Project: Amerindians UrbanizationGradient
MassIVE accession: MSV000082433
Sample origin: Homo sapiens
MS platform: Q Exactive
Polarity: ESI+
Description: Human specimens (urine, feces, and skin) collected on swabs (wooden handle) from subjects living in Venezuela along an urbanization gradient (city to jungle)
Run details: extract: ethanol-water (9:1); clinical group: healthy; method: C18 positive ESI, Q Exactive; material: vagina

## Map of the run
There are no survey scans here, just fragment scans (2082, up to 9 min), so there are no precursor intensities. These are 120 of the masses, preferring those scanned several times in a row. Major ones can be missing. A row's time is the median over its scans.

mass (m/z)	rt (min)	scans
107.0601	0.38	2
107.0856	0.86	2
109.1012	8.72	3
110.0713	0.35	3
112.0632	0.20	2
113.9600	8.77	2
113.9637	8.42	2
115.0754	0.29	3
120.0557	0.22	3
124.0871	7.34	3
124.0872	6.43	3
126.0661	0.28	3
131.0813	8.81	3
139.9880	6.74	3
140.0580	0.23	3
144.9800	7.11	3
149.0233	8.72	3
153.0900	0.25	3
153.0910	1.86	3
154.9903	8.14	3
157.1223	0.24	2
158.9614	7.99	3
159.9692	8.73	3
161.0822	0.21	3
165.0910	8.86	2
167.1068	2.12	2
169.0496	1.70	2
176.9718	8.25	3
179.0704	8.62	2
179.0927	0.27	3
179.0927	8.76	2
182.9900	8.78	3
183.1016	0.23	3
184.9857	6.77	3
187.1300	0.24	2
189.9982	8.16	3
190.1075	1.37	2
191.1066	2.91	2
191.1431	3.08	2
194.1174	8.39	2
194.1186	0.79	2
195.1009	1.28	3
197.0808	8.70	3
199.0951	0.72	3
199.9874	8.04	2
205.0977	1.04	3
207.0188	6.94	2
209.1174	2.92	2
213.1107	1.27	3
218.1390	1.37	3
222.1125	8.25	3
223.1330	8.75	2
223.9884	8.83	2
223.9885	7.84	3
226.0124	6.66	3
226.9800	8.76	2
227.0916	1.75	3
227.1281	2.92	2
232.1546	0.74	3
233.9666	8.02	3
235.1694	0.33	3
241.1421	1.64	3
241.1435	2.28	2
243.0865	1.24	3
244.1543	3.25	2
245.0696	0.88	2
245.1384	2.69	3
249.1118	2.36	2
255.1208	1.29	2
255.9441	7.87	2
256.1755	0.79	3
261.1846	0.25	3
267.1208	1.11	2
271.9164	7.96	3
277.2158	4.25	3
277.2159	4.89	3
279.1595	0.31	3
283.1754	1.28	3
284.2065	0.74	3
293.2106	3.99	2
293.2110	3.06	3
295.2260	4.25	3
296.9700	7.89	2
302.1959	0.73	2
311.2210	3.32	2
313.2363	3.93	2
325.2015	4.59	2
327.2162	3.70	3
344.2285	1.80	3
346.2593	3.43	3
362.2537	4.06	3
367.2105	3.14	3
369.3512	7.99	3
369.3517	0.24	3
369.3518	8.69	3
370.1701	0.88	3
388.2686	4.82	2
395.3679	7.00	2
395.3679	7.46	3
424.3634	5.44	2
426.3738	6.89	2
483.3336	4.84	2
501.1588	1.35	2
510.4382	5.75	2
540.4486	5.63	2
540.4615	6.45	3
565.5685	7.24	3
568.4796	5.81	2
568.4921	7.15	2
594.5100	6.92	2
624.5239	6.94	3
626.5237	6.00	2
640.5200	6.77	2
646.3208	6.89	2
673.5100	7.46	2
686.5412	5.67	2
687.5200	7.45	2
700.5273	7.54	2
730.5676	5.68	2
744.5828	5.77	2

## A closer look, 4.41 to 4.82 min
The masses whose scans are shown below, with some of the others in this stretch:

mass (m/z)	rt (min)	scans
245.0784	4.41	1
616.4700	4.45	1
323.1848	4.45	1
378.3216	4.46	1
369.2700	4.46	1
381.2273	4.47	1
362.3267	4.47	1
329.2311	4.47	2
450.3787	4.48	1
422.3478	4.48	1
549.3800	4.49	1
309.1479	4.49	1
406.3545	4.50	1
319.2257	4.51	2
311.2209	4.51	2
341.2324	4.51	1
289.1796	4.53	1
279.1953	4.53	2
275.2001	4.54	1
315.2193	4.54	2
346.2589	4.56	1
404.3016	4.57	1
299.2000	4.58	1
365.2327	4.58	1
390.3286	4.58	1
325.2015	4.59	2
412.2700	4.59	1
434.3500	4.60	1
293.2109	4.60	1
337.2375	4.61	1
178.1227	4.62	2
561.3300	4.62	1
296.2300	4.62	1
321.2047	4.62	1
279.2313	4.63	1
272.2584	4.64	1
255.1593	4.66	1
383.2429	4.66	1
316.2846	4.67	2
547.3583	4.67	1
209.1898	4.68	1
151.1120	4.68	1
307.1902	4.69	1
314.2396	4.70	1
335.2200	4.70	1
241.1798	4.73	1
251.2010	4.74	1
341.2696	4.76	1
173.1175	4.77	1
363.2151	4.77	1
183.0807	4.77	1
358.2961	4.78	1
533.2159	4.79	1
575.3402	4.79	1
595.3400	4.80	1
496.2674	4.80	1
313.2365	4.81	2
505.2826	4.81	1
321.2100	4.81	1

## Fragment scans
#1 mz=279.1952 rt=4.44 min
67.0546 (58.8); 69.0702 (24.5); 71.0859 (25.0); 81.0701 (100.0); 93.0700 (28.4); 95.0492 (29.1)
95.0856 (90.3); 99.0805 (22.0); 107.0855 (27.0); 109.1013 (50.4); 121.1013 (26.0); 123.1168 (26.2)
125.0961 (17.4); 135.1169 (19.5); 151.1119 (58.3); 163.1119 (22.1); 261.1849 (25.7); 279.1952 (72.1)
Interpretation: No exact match. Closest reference: FA 18:3;O ([M+H]+ 295.2268), shifted by -16.0313 (-CH4). Ion C17H27O3+, neutral C17H26O3. The formula is firmer than the structure.
Peak formulas, by exact mass:
  67.0546 = C5H7+
  69.0702 = C5H9+
  71.0859 = C5H11+
  81.0701 = C6H9+
  93.0700 = C7H9+
  95.0492 = C6H7O+
  95.0856 = C7H11+
  99.0805 = C6H11O+
  107.0855 = C8H11+
  109.1013 = C8H13+
  123.1168 = C9H15+
  125.0961 = C8H13O+
  135.1169 = C10H15+
  151.1119 = C10H15O+
  163.1119 = C11H15O+
  261.1849 = C17H25O2+ (H2O lost)
  279.1952 = precursor

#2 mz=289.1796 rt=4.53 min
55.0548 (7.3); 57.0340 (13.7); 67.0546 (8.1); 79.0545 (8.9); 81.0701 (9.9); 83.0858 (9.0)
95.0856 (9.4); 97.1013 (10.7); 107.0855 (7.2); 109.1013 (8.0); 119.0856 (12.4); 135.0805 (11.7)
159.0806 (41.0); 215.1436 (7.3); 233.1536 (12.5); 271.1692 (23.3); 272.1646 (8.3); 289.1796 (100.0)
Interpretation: Ion formula C18H25O3+; adduct and structure open. Possibly formed in the source.
Peak formulas, by exact mass:
  55.0548 = C4H7+
  57.0340 = C3H5O+
  67.0546 = C5H7+
  79.0545 = C6H7+
  81.0701 = C6H9+
  83.0858 = C6H11+
  95.0856 = C7H11+
  97.1013 = C7H13+
  107.0855 = C8H11+
  109.1013 = C8H13+
  119.0856 = C9H11+
  135.0805 = C9H11O+
  159.0806 = C11H11O+
  215.1436 = C15H19O+ (C3H6O2 lost)
  233.1536 = C15H21O2+ (C3H4O lost)
  271.1692 = C18H23O2+ (H2O lost)
  289.1796 = precursor

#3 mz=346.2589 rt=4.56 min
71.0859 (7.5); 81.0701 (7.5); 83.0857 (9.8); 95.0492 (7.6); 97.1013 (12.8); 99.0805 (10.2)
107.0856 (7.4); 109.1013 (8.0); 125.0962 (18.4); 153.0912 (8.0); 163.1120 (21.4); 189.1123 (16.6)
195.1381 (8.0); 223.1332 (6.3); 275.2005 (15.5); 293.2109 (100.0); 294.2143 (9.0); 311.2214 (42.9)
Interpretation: Likely formula C18H32O5 ([M+NH4]+, ion C18H36NO5+).
Peak formulas, by exact mass:
  71.0859 = C5H11+
  81.0701 = C6H9+
  83.0857 = C6H11+
  95.0492 = C6H7O+
  97.1013 = C7H13+
  99.0805 = C6H11O+
  107.0856 = C8H11+
  109.1013 = C8H13+
  125.0962 = C8H13O+
  153.0912 = C9H13O2+
  163.1120 = C11H15O+
  189.1123 = C9H17O4+
  275.2005 = C18H27O2+
  293.2109 = C18H29O3+ (2 H2O + NH3 lost)
  311.2214 = C18H31O4+ (H2O + NH3 lost)

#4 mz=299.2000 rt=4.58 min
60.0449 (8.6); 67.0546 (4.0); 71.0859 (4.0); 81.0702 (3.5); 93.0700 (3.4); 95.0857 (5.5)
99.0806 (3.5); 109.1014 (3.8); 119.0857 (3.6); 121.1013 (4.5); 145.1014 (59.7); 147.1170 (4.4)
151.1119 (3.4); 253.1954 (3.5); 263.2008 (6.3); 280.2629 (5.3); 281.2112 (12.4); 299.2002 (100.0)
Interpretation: Ion formula C20H27O2+; adduct and structure open.
Peak formulas, by exact mass:
  67.0546 = C5H7+
  71.0859 = C5H11+
  81.0702 = C6H9+
  93.0700 = C7H9+
  95.0857 = C7H11+
  99.0806 = C6H11O+
  109.1014 = C8H13+
  119.0857 = C9H11+
  145.1014 = C11H13+
  147.1170 = C11H15+
  151.1119 = C10H15O+
  253.1954 = C19H25+ (CH2O2 lost)
  299.2002 = precursor
Chance of each structure:
  CC(C)(O)c1ccc2c(c1)CCC1C(C)(C(=O)O)CCCC21C as [M+H-H2O]+: 0.24
  C=CCc1ccc2c(c1)CCC1C(C)(C(=O)O)CCCC21C as [M+H]+: 0.05
  3,4-didehydroretinoic acid, CC(C=CC1=C(C)C=CCC1(C)C)=CC=CC(C)=CC(=O)O as [M+H]+: 0.04
  not listed: 0.67

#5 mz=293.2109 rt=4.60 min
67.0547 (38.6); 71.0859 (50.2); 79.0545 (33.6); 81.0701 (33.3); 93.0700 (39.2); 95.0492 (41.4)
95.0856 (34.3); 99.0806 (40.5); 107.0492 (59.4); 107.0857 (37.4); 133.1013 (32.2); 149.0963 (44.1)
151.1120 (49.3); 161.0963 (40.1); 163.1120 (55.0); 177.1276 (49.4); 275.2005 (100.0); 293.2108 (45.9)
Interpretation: Appears at about the same time as scan 3, and together they fit one molecule, C18H32O5, as [M+NH4]+ there and [M+H-2H2O]+ here. That would make the ion C18H29O3+.
Peak formulas, by exact mass:
  67.0547 = C5H7+
  71.0859 = C5H11+
  79.0545 = C6H7+
  81.0701 = C6H9+
  93.0700 = C7H9+
  95.0492 = C6H7O+
  95.0856 = C7H11+
  99.0806 = C6H11O+
  107.0492 = C7H7O+
  107.0857 = C8H11+
  133.1013 = C10H13+
  149.0963 = C10H13O+
  151.1120 = C10H15O+
  161.0963 = C11H13O+
  163.1120 = C11H15O+
  177.1276 = C12H17O+
  275.2005 = C18H27O2+ (H2O lost)
  293.2108 = precursor

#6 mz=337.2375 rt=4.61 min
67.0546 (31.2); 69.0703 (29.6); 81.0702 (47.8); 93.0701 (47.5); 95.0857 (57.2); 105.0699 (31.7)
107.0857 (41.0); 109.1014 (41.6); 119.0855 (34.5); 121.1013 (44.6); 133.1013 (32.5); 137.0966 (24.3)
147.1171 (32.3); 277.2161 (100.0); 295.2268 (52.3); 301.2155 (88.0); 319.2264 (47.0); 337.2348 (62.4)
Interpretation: Ion formula C20H33O4+; adduct and structure open.
Peak formulas, by exact mass:
  67.0546 = C5H7+
  69.0703 = C5H9+
  81.0702 = C6H9+
  93.0701 = C7H9+
  95.0857 = C7H11+
  105.0699 = C8H9+
  107.0857 = C8H11+
  109.1014 = C8H13+
  119.0855 = C9H11+
  133.1013 = C10H13+
  137.0966 = C9H13O+
  147.1171 = C11H15+
  277.2161 = C18H29O2+ (C2H4O2 lost)
  295.2268 = C18H31O3+ (C2H2O lost)
  301.2155 = C20H29O2+ (2 H2O lost)
  319.2264 = C20H31O3+ (H2O lost)
  337.2348 = precursor

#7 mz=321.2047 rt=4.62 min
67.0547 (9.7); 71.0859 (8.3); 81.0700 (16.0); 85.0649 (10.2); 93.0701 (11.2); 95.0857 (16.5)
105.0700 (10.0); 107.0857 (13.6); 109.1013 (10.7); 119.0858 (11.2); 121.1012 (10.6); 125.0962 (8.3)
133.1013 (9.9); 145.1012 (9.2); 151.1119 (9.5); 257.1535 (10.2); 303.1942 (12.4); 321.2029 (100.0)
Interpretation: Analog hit: FA 18:3;O2 | [M+H-H2O]+ | delta +27.9949 | +CO. Ion formula C19H29O4+. The scaffold is a hypothesis.
Peak formulas, by exact mass:
  67.0547 = C5H7+
  81.0700 = C6H9+
  85.0649 = C5H9O+
  93.0701 = C7H9+
  95.0857 = C7H11+
  105.0700 = C8H9+
  107.0857 = C8H11+
  109.1013 = C8H13+
  119.0858 = C9H11+
  125.0962 = C8H13O+
  133.1013 = C10H13+
  145.1012 = C11H13+
  151.1119 = C10H15O+
  303.1942 = C19H27O3+ (H2O lost)
  321.2029 = precursor

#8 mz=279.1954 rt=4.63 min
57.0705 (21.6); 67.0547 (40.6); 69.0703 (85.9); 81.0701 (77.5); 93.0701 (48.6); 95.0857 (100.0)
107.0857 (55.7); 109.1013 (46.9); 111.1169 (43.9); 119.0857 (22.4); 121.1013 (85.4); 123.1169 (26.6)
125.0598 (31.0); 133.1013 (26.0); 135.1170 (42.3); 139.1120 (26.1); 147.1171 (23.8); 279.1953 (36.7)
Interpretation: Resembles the [M+H-H2O]+ spectrum of FA 18:3;O (m/z 277.2162); the precursor differs by +O -CH2. That gives C17H27O3+. The scaffold is a hypothesis.
Peak formulas, by exact mass:
  57.0705 = C4H9+
  67.0547 = C5H7+
  69.0703 = C5H9+
  81.0701 = C6H9+
  93.0701 = C7H9+
  95.0857 = C7H11+
  107.0857 = C8H11+
  109.1013 = C8H13+
  119.0857 = C9H11+
  123.1169 = C9H15+
  133.1013 = C10H13+
  135.1170 = C10H15+
  147.1171 = C11H15+
  279.1953 = precursor

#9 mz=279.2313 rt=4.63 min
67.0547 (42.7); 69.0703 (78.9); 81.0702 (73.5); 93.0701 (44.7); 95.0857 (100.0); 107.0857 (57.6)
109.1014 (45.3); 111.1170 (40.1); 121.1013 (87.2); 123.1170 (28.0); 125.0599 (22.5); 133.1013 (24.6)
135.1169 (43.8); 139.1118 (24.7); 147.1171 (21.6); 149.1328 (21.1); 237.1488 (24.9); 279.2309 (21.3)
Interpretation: Ion formula C18H31O2+; adduct and structure open. Class: Fatty Acyls.
Peak formulas, by exact mass:
  67.0547 = C5H7+
  69.0703 = C5H9+
  81.0702 = C6H9+
  93.0701 = C7H9+
  95.0857 = C7H11+
  107.0857 = C8H11+
  109.1014 = C8H13+
  111.1170 = C8H15+
  123.1170 = C9H15+
  125.0599 = C7H9O2+
  133.1013 = C10H13+
  135.1169 = C10H15+
  139.1118 = C9H15O+
  147.1171 = C11H15+
  149.1328 = C11H17+
  279.2309 = precursor

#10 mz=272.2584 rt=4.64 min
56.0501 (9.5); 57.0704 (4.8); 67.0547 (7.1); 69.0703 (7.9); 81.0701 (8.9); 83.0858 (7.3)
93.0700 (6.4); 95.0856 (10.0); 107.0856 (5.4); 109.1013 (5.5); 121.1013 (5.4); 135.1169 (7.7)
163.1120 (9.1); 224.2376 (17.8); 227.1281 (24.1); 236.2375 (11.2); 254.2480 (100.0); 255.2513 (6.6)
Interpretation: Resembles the [M+H]+ spectrum of SPB 17:1;O2 (m/z 286.2741); the precursor differs by -CH2. That gives C16H33NO2 ([M+H]+). Likely change: one CH2 fewer (demethylated form or lower homolog). The formula is firmer than the structure.
Peak formulas, by exact mass:
  56.0501 = C3H6N+
  57.0704 = C4H9+
  67.0547 = C5H7+
  69.0703 = C5H9+
  81.0701 = C6H9+
  83.0858 = C6H11+
  93.0700 = C7H9+
  95.0856 = C7H11+
  107.0856 = C8H11+
  109.1013 = C8H13+
  135.1169 = C10H15+
  224.2376 = C15H30N+ (CH4O2 lost)
  236.2375 = C16H30N+ (2 H2O lost)
  254.2480 = C16H32NO+ (H2O lost)

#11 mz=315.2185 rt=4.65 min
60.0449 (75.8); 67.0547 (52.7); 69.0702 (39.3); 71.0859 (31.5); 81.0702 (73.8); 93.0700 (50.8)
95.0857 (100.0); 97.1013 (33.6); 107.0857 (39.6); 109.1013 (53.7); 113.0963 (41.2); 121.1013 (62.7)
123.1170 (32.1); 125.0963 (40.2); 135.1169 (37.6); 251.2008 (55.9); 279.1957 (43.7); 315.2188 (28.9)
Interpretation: Ion formula C17H31O5+; adduct and structure open.
Peak formulas, by exact mass:
  67.0547 = C5H7+
  69.0702 = C5H9+
  71.0859 = C5H11+
  81.0702 = C6H9+
  93.0700 = C7H9+
  95.0857 = C7H11+
  97.1013 = C7H13+
  107.0857 = C8H11+
  109.1013 = C8H13+
  113.0963 = C7H13O+
  123.1170 = C9H15+
  125.0963 = C8H13O+
  135.1169 = C10H15+
  251.2008 = C16H27O2+ (CH2O2 + H2O lost)
  279.1957 = C17H27O3+ (2 H2O lost)
  315.2188 = precursor

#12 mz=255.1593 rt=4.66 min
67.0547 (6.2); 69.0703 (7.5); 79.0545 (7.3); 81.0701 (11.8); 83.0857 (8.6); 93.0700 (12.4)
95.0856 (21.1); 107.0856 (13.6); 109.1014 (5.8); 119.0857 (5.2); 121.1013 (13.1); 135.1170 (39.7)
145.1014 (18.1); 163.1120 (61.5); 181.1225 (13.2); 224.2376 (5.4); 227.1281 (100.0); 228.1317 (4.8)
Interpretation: Likely formula C14H22O4 ([M+H]+, ion C14H23O4+).
Peak formulas, by exact mass:
  67.0547 = C5H7+
  69.0703 = C5H9+
  79.0545 = C6H7+
  81.0701 = C6H9+
  83.0857 = C6H11+
  93.0700 = C7H9+
  95.0856 = C7H11+
  107.0856 = C8H11+
  109.1014 = C8H13+
  119.0857 = C9H11+
  135.1170 = C10H15+
  145.1014 = C11H13+
  163.1120 = C11H15O+ (C3H8O3 lost)
  181.1225 = C11H17O2+ (C3H6O2 lost)
  227.1281 = C12H19O4+ (C2H4 lost)

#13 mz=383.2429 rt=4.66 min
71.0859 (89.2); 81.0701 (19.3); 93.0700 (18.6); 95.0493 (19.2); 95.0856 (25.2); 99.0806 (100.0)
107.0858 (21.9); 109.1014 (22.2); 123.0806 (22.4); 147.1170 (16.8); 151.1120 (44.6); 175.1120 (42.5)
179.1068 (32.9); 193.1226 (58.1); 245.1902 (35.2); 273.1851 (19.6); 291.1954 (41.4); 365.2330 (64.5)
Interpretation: Ion formula probably C21H35O6+.
Peak formulas, by exact mass:
  71.0859 = C5H11+
  81.0701 = C6H9+
  93.0700 = C7H9+
  95.0493 = C6H7O+
  95.0856 = C7H11+
  99.0806 = C6H11O+
  107.0858 = C8H11+
  109.1014 = C8H13+
  123.0806 = C8H11O+
  147.1170 = C11H15+
  151.1120 = C10H15O+
  175.1120 = C12H15O+
  179.1068 = C11H15O2+
  193.1226 = C12H17O2+
  245.1902 = C17H25O+
  273.1851 = C18H25O2+
  291.1954 = C18H27O3+ (C3H8O3 lost)
  365.2330 = C21H33O5+ (H2O lost)

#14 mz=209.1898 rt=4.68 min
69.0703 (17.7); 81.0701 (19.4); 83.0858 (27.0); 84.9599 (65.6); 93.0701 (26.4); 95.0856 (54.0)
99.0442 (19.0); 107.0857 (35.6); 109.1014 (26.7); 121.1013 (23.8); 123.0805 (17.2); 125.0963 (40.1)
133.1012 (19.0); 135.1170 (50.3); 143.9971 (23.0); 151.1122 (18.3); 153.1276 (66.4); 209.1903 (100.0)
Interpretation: Ion formula C14H25O+; adduct and structure open.
Peak formulas, by exact mass:
  69.0703 = C5H9+
  81.0701 = C6H9+
  83.0858 = C6H11+
  93.0701 = C7H9+
  95.0856 = C7H11+
  107.0857 = C8H11+
  109.1014 = C8H13+
  123.0805 = C8H11O+ (C6H14 lost)
  125.0963 = C8H13O+ (C6H12 lost)
  135.1170 = C10H15+ (C4H10O lost)
  151.1122 = C10H15O+ (C4H10 lost)
  153.1276 = C10H17O+ (C4H8 lost)
  209.1903 = precursor

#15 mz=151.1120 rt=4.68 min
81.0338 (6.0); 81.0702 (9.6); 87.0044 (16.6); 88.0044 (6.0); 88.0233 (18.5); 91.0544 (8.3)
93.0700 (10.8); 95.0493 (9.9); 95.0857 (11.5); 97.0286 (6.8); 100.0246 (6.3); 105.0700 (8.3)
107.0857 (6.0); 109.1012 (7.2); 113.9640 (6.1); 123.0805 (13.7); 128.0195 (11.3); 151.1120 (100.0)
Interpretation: Ion formula C10H15O+; adduct and structure open.
Peak formulas, by exact mass:
  81.0338 = C5H5O+ (C5H10 lost)
  81.0702 = C6H9+ (C4H6O lost)
  91.0544 = C7H7+ (C3H8O lost)
  93.0700 = C7H9+ (C3H6O lost)
  95.0493 = C6H7O+ (C4H8 lost)
  95.0857 = C7H11+ (C3H4O lost)
  105.0700 = C8H9+ (C2H6O lost)
  107.0857 = C8H11+ (C2H4O lost)
  109.1012 = C8H13+ (C2H2O lost)
  123.0805 = C8H11O+ (C2H4 lost)
  151.1120 = precursor

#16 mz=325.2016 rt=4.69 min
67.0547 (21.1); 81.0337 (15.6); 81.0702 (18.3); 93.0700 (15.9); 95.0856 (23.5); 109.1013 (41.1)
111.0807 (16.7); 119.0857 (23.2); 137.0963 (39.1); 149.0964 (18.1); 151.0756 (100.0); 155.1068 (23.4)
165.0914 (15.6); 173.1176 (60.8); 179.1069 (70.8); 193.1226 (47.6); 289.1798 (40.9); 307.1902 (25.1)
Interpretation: Ion formula C18H29O5+; adduct and structure open.
Peak formulas, by exact mass:
  67.0547 = C5H7+
  81.0337 = C5H5O+
  81.0702 = C6H9+
  93.0700 = C7H9+
  95.0856 = C7H11+
  109.1013 = C8H13+
  111.0807 = C7H11O+
  119.0857 = C9H11+
  137.0963 = C9H13O+
  149.0964 = C10H13O+
  151.0756 = C9H11O2+
  155.1068 = C9H15O2+
  165.0914 = C10H13O2+
  173.1176 = C9H17O3+
  179.1069 = C11H15O2+
  193.1226 = C12H17O2+
  289.1798 = C18H25O3+ (2 H2O lost)
  307.1902 = C18H27O4+ (H2O lost)

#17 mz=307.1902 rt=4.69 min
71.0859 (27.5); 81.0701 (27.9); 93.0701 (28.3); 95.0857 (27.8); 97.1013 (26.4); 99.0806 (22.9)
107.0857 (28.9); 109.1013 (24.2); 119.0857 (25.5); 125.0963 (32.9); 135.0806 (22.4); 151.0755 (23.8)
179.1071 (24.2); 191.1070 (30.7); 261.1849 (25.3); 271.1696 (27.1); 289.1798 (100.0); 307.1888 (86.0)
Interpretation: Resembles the [M+H-2H2O]+ spectrum of FA 18:2;O3 (m/z 293.2111); the precursor differs by +O -H2. Ion formula C18H27O4+. Probably CH2 oxidized to a carbonyl; the site is not known. Treat the relationship as a lead only.
Peak formulas, by exact mass:
  81.0701 = C6H9+
  93.0701 = C7H9+
  95.0857 = C7H11+
  97.1013 = C7H13+
  107.0857 = C8H11+
  109.1013 = C8H13+
  119.0857 = C9H11+
  125.0963 = C8H13O+
  135.0806 = C9H11O+
  151.0755 = C9H11O2+
  261.1849 = C17H25O2+ (CH2O2 lost)
  271.1696 = C18H23O2+ (2 H2O lost)
  289.1798 = C18H25O3+ (H2O lost)
  307.1888 = precursor

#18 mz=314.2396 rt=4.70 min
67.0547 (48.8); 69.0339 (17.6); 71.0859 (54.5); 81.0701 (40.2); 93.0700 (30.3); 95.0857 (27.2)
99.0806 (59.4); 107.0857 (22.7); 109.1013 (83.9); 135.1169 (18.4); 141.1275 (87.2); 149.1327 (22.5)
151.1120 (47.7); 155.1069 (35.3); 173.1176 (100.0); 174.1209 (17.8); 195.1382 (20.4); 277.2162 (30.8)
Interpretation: Small ions: 109.1013 C8H13+, 107.0857 C8H11+, 99.0806 C6H11O+, 95.0857 C7H11+, 93.0700 C7H9+, 81.0701 C6H9+, 71.0859 C5H11+, 69.0339 C4H5O+, 67.0547 C5H7+. No formula scored well. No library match.

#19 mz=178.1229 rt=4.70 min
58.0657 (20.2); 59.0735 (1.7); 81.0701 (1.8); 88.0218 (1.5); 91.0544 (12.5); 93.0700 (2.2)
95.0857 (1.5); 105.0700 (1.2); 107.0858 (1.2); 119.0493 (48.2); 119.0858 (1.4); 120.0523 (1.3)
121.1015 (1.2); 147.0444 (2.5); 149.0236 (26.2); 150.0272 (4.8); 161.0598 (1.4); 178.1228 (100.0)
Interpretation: Likely formula C11H16NO ([M]+, ion C11H16NO+).
Peak formulas, by exact mass:
  58.0657 = C3H8N+
  91.0544 = C7H7+ (C4H9NO lost)
  93.0700 = C7H9+ (C4H7NO lost)
  119.0493 = C8H7O+ (C3H9N lost)
  178.1228 = precursor

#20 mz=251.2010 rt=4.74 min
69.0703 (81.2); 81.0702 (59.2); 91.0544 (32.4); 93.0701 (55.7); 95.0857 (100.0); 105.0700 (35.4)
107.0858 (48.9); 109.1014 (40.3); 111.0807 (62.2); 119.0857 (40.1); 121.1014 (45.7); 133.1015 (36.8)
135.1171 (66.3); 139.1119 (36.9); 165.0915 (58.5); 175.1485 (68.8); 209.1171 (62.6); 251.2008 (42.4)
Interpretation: Ion formula C16H27O2+; adduct and structure open.
Peak formulas, by exact mass:
  69.0703 = C5H9+
  81.0702 = C6H9+
  91.0544 = C7H7+
  93.0701 = C7H9+
  95.0857 = C7H11+
  105.0700 = C8H9+
  107.0858 = C8H11+
  109.1014 = C8H13+
  111.0807 = C7H11O+
  119.0857 = C9H11+
  133.1015 = C10H13+
  135.1171 = C10H15+
  139.1119 = C9H15O+
  165.0915 = C10H13O2+ (C6H14 lost)
  175.1485 = C13H19+ (C3H8O2 lost)
  251.2008 = precursor

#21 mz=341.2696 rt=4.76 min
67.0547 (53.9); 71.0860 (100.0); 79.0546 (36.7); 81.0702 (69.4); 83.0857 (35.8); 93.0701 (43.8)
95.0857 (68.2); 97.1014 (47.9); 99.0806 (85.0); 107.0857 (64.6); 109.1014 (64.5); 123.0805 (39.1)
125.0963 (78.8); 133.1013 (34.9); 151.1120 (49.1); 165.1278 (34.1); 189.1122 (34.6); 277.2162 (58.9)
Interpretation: Ion formula probably C20H37O4+.
Peak formulas, by exact mass:
  67.0547 = C5H7+
  71.0860 = C5H11+
  79.0546 = C6H7+
  81.0702 = C6H9+
  83.0857 = C6H11+
  93.0701 = C7H9+
  95.0857 = C7H11+
  97.1014 = C7H13+
  99.0806 = C6H11O+
  107.0857 = C8H11+
  109.1014 = C8H13+
  123.0805 = C8H11O+
  125.0963 = C8H13O+
  133.1013 = C10H13+
  151.1120 = C10H15O+
  165.1278 = C11H17O+
  189.1122 = C9H17O4+
  277.2162 = C18H29O2+

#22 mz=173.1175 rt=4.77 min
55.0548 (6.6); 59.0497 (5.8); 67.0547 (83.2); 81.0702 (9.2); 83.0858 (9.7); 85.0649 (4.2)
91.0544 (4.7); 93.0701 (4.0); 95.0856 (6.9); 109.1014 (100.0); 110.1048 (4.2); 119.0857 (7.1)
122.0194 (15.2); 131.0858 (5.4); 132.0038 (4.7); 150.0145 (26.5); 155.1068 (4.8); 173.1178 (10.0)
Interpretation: Likely formula C9H16O3 ([M+H]+, ion C9H17O3+).
Peak formulas, by exact mass:
  55.0548 = C4H7+
  59.0497 = C3H7O+
  67.0547 = C5H7+
  81.0702 = C6H9+ (C3H8O3 lost)
  83.0858 = C6H11+ (C3H6O3 lost)
  85.0649 = C5H9O+ (C4H8O2 lost)
  91.0544 = C7H7+
  93.0701 = C7H9+
  95.0856 = C7H11+ (C2H6O3 lost)
  109.1014 = C8H13+ (CH2O2 + H2O lost)
  119.0857 = C9H11+ (3 H2O lost)
  155.1068 = C9H15O2+ (H2O lost)
  173.1178 = precursor
Chance of each structure for C9H16O3 [M+H]+:
  FA 9:1+1O, O=CCCCCCCCC(=O)O: 0.11
  not listed: 0.89

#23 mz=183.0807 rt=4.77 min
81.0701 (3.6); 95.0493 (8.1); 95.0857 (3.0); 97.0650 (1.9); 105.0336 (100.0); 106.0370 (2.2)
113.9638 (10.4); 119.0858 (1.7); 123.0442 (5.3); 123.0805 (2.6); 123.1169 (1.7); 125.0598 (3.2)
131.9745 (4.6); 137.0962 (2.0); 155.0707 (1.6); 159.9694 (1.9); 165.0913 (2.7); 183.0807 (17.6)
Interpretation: Best structure, with high confidence: Benzophenone, O=C(c1ccccc1)c1ccccc1 (C13H10O, [M+H]+). Class: Benzene and substituted derivatives.
Peak formulas, by exact mass:
  95.0493 = C6H7O+ (C7H4 lost)
  105.0336 = C7H5O+ benzoyl
  183.0807 = precursor
Chance of each structure for C13H10O [M+H]+:
  Benzophenone, O=C(c1ccccc1)c1ccccc1: 0.94
  not listed: 0.06

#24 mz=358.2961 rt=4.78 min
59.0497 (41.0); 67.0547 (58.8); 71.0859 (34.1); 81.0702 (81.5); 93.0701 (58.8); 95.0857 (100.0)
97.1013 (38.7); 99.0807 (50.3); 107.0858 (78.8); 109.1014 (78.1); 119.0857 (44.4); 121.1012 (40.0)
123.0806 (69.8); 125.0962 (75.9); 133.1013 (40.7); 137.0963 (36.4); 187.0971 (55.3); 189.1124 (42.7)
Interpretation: Likely formula C20H36O4 ([M+NH4]+, ion C20H40NO4+).
Peak formulas, by exact mass:
  59.0497 = C3H7O+
  67.0547 = C5H7+
  71.0859 = C5H11+
  81.0702 = C6H9+
  93.0701 = C7H9+
  95.0857 = C7H11+
  97.1013 = C7H13+
  99.0807 = C6H11O+
  107.0858 = C8H11+
  109.1014 = C8H13+
  119.0857 = C9H11+
  123.0806 = C8H11O+
  125.0962 = C8H13O+
  133.1013 = C10H13+
  137.0963 = C9H13O+
  187.0971 = C9H15O4+
  189.1124 = C9H17O4+

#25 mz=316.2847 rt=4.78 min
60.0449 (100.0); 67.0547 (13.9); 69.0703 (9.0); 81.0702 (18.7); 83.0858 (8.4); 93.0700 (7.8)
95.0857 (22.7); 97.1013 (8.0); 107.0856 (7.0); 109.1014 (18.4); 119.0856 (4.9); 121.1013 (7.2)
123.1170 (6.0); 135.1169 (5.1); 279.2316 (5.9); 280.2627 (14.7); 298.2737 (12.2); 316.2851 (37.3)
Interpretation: Likely formula C18H37NO3 ([M+H]+, ion C18H38NO3+).
Peak formulas, by exact mass:
  60.0449 = C2H6NO+
  67.0547 = C5H7+
  69.0703 = C5H9+
  81.0702 = C6H9+
  83.0858 = C6H11+
  93.0700 = C7H9+
  95.0857 = C7H11+
  97.1013 = C7H13+
  107.0856 = C8H11+
  109.1014 = C8H13+
  119.0856 = C9H11+
  123.1170 = C9H15+
  135.1169 = C10H15+
  280.2627 = C18H34NO+ (2 H2O lost)
  298.2737 = C18H36NO2+ (H2O lost)
  316.2851 = precursor

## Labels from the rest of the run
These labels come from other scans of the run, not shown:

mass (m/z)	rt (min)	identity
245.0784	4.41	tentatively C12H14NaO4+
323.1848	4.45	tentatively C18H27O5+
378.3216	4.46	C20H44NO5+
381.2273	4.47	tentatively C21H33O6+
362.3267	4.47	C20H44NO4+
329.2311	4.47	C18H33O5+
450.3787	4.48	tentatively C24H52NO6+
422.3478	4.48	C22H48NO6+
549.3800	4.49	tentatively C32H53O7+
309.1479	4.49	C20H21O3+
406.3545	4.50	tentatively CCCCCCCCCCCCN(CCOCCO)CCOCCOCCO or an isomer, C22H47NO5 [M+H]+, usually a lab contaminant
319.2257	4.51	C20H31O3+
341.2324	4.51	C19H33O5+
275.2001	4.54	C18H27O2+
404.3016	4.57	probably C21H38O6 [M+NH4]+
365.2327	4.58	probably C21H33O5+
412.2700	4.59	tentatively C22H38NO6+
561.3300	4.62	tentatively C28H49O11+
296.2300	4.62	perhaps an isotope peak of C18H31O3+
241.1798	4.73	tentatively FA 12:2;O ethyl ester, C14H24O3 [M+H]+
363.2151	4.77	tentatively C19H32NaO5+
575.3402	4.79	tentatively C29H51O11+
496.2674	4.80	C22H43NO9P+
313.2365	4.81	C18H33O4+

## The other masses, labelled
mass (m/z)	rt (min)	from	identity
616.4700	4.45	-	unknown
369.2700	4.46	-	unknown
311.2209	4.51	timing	probably [M+H-H2O]+ of the molecule that gives 346.2589 (C18H32O5)
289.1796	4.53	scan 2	C18H25O3+
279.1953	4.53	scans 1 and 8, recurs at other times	probably C17H26O3 [M+H]+ (perhaps background, or a peak's tail)
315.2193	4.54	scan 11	C17H31O5+
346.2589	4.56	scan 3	probably C18H32O5 [M+NH4]+
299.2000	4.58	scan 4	C20H27O2+
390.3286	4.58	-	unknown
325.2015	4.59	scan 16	C18H29O5+
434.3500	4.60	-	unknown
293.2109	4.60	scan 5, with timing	probably [M+H-2H2O]+ of the molecule that gives 346.2589 (C18H32O5)
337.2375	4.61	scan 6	C20H33O4+
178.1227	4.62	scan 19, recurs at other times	probably C11H16NO [M]+ (perhaps background, or a peak's tail)
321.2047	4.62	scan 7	C19H29O4+
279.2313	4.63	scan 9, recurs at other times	C18H31O2+ (perhaps background, or a peak's tail)
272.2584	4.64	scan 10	probably C16H33NO2 [M+H]+
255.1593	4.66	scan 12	probably C14H22O4 [M+H]+
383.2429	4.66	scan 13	tentatively C21H35O6+
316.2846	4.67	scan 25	probably C18H37NO3 [M+H]+
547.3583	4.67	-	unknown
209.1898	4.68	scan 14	C14H25O+
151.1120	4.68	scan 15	C10H15O+
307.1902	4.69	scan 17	C18H27O4+
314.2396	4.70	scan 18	unknown
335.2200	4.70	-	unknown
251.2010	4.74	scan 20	C16H27O2+
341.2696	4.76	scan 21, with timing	probably [M+H]+ of the molecule that gives 358.2961 (C20H36O4)
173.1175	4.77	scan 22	probably C9H16O3 [M+H]+
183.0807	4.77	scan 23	Benzophenone, C13H10O [M+H]+, usually a lab contaminant
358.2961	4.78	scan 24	probably C20H36O4 [M+NH4]+
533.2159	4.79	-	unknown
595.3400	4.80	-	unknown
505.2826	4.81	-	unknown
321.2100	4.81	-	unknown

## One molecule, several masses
- At 4.56 min, 3 masses probably come from one molecule, C18H32O5: 346.2589 [M+NH4]+, 311.2209 [M+H-H2O]+ and 293.2109 [M+H-2H2O]+.
- At 4.78 min, 2 masses probably come from one molecule, C20H36O4: 358.2961 [M+NH4]+ and 341.2696 [M+H]+.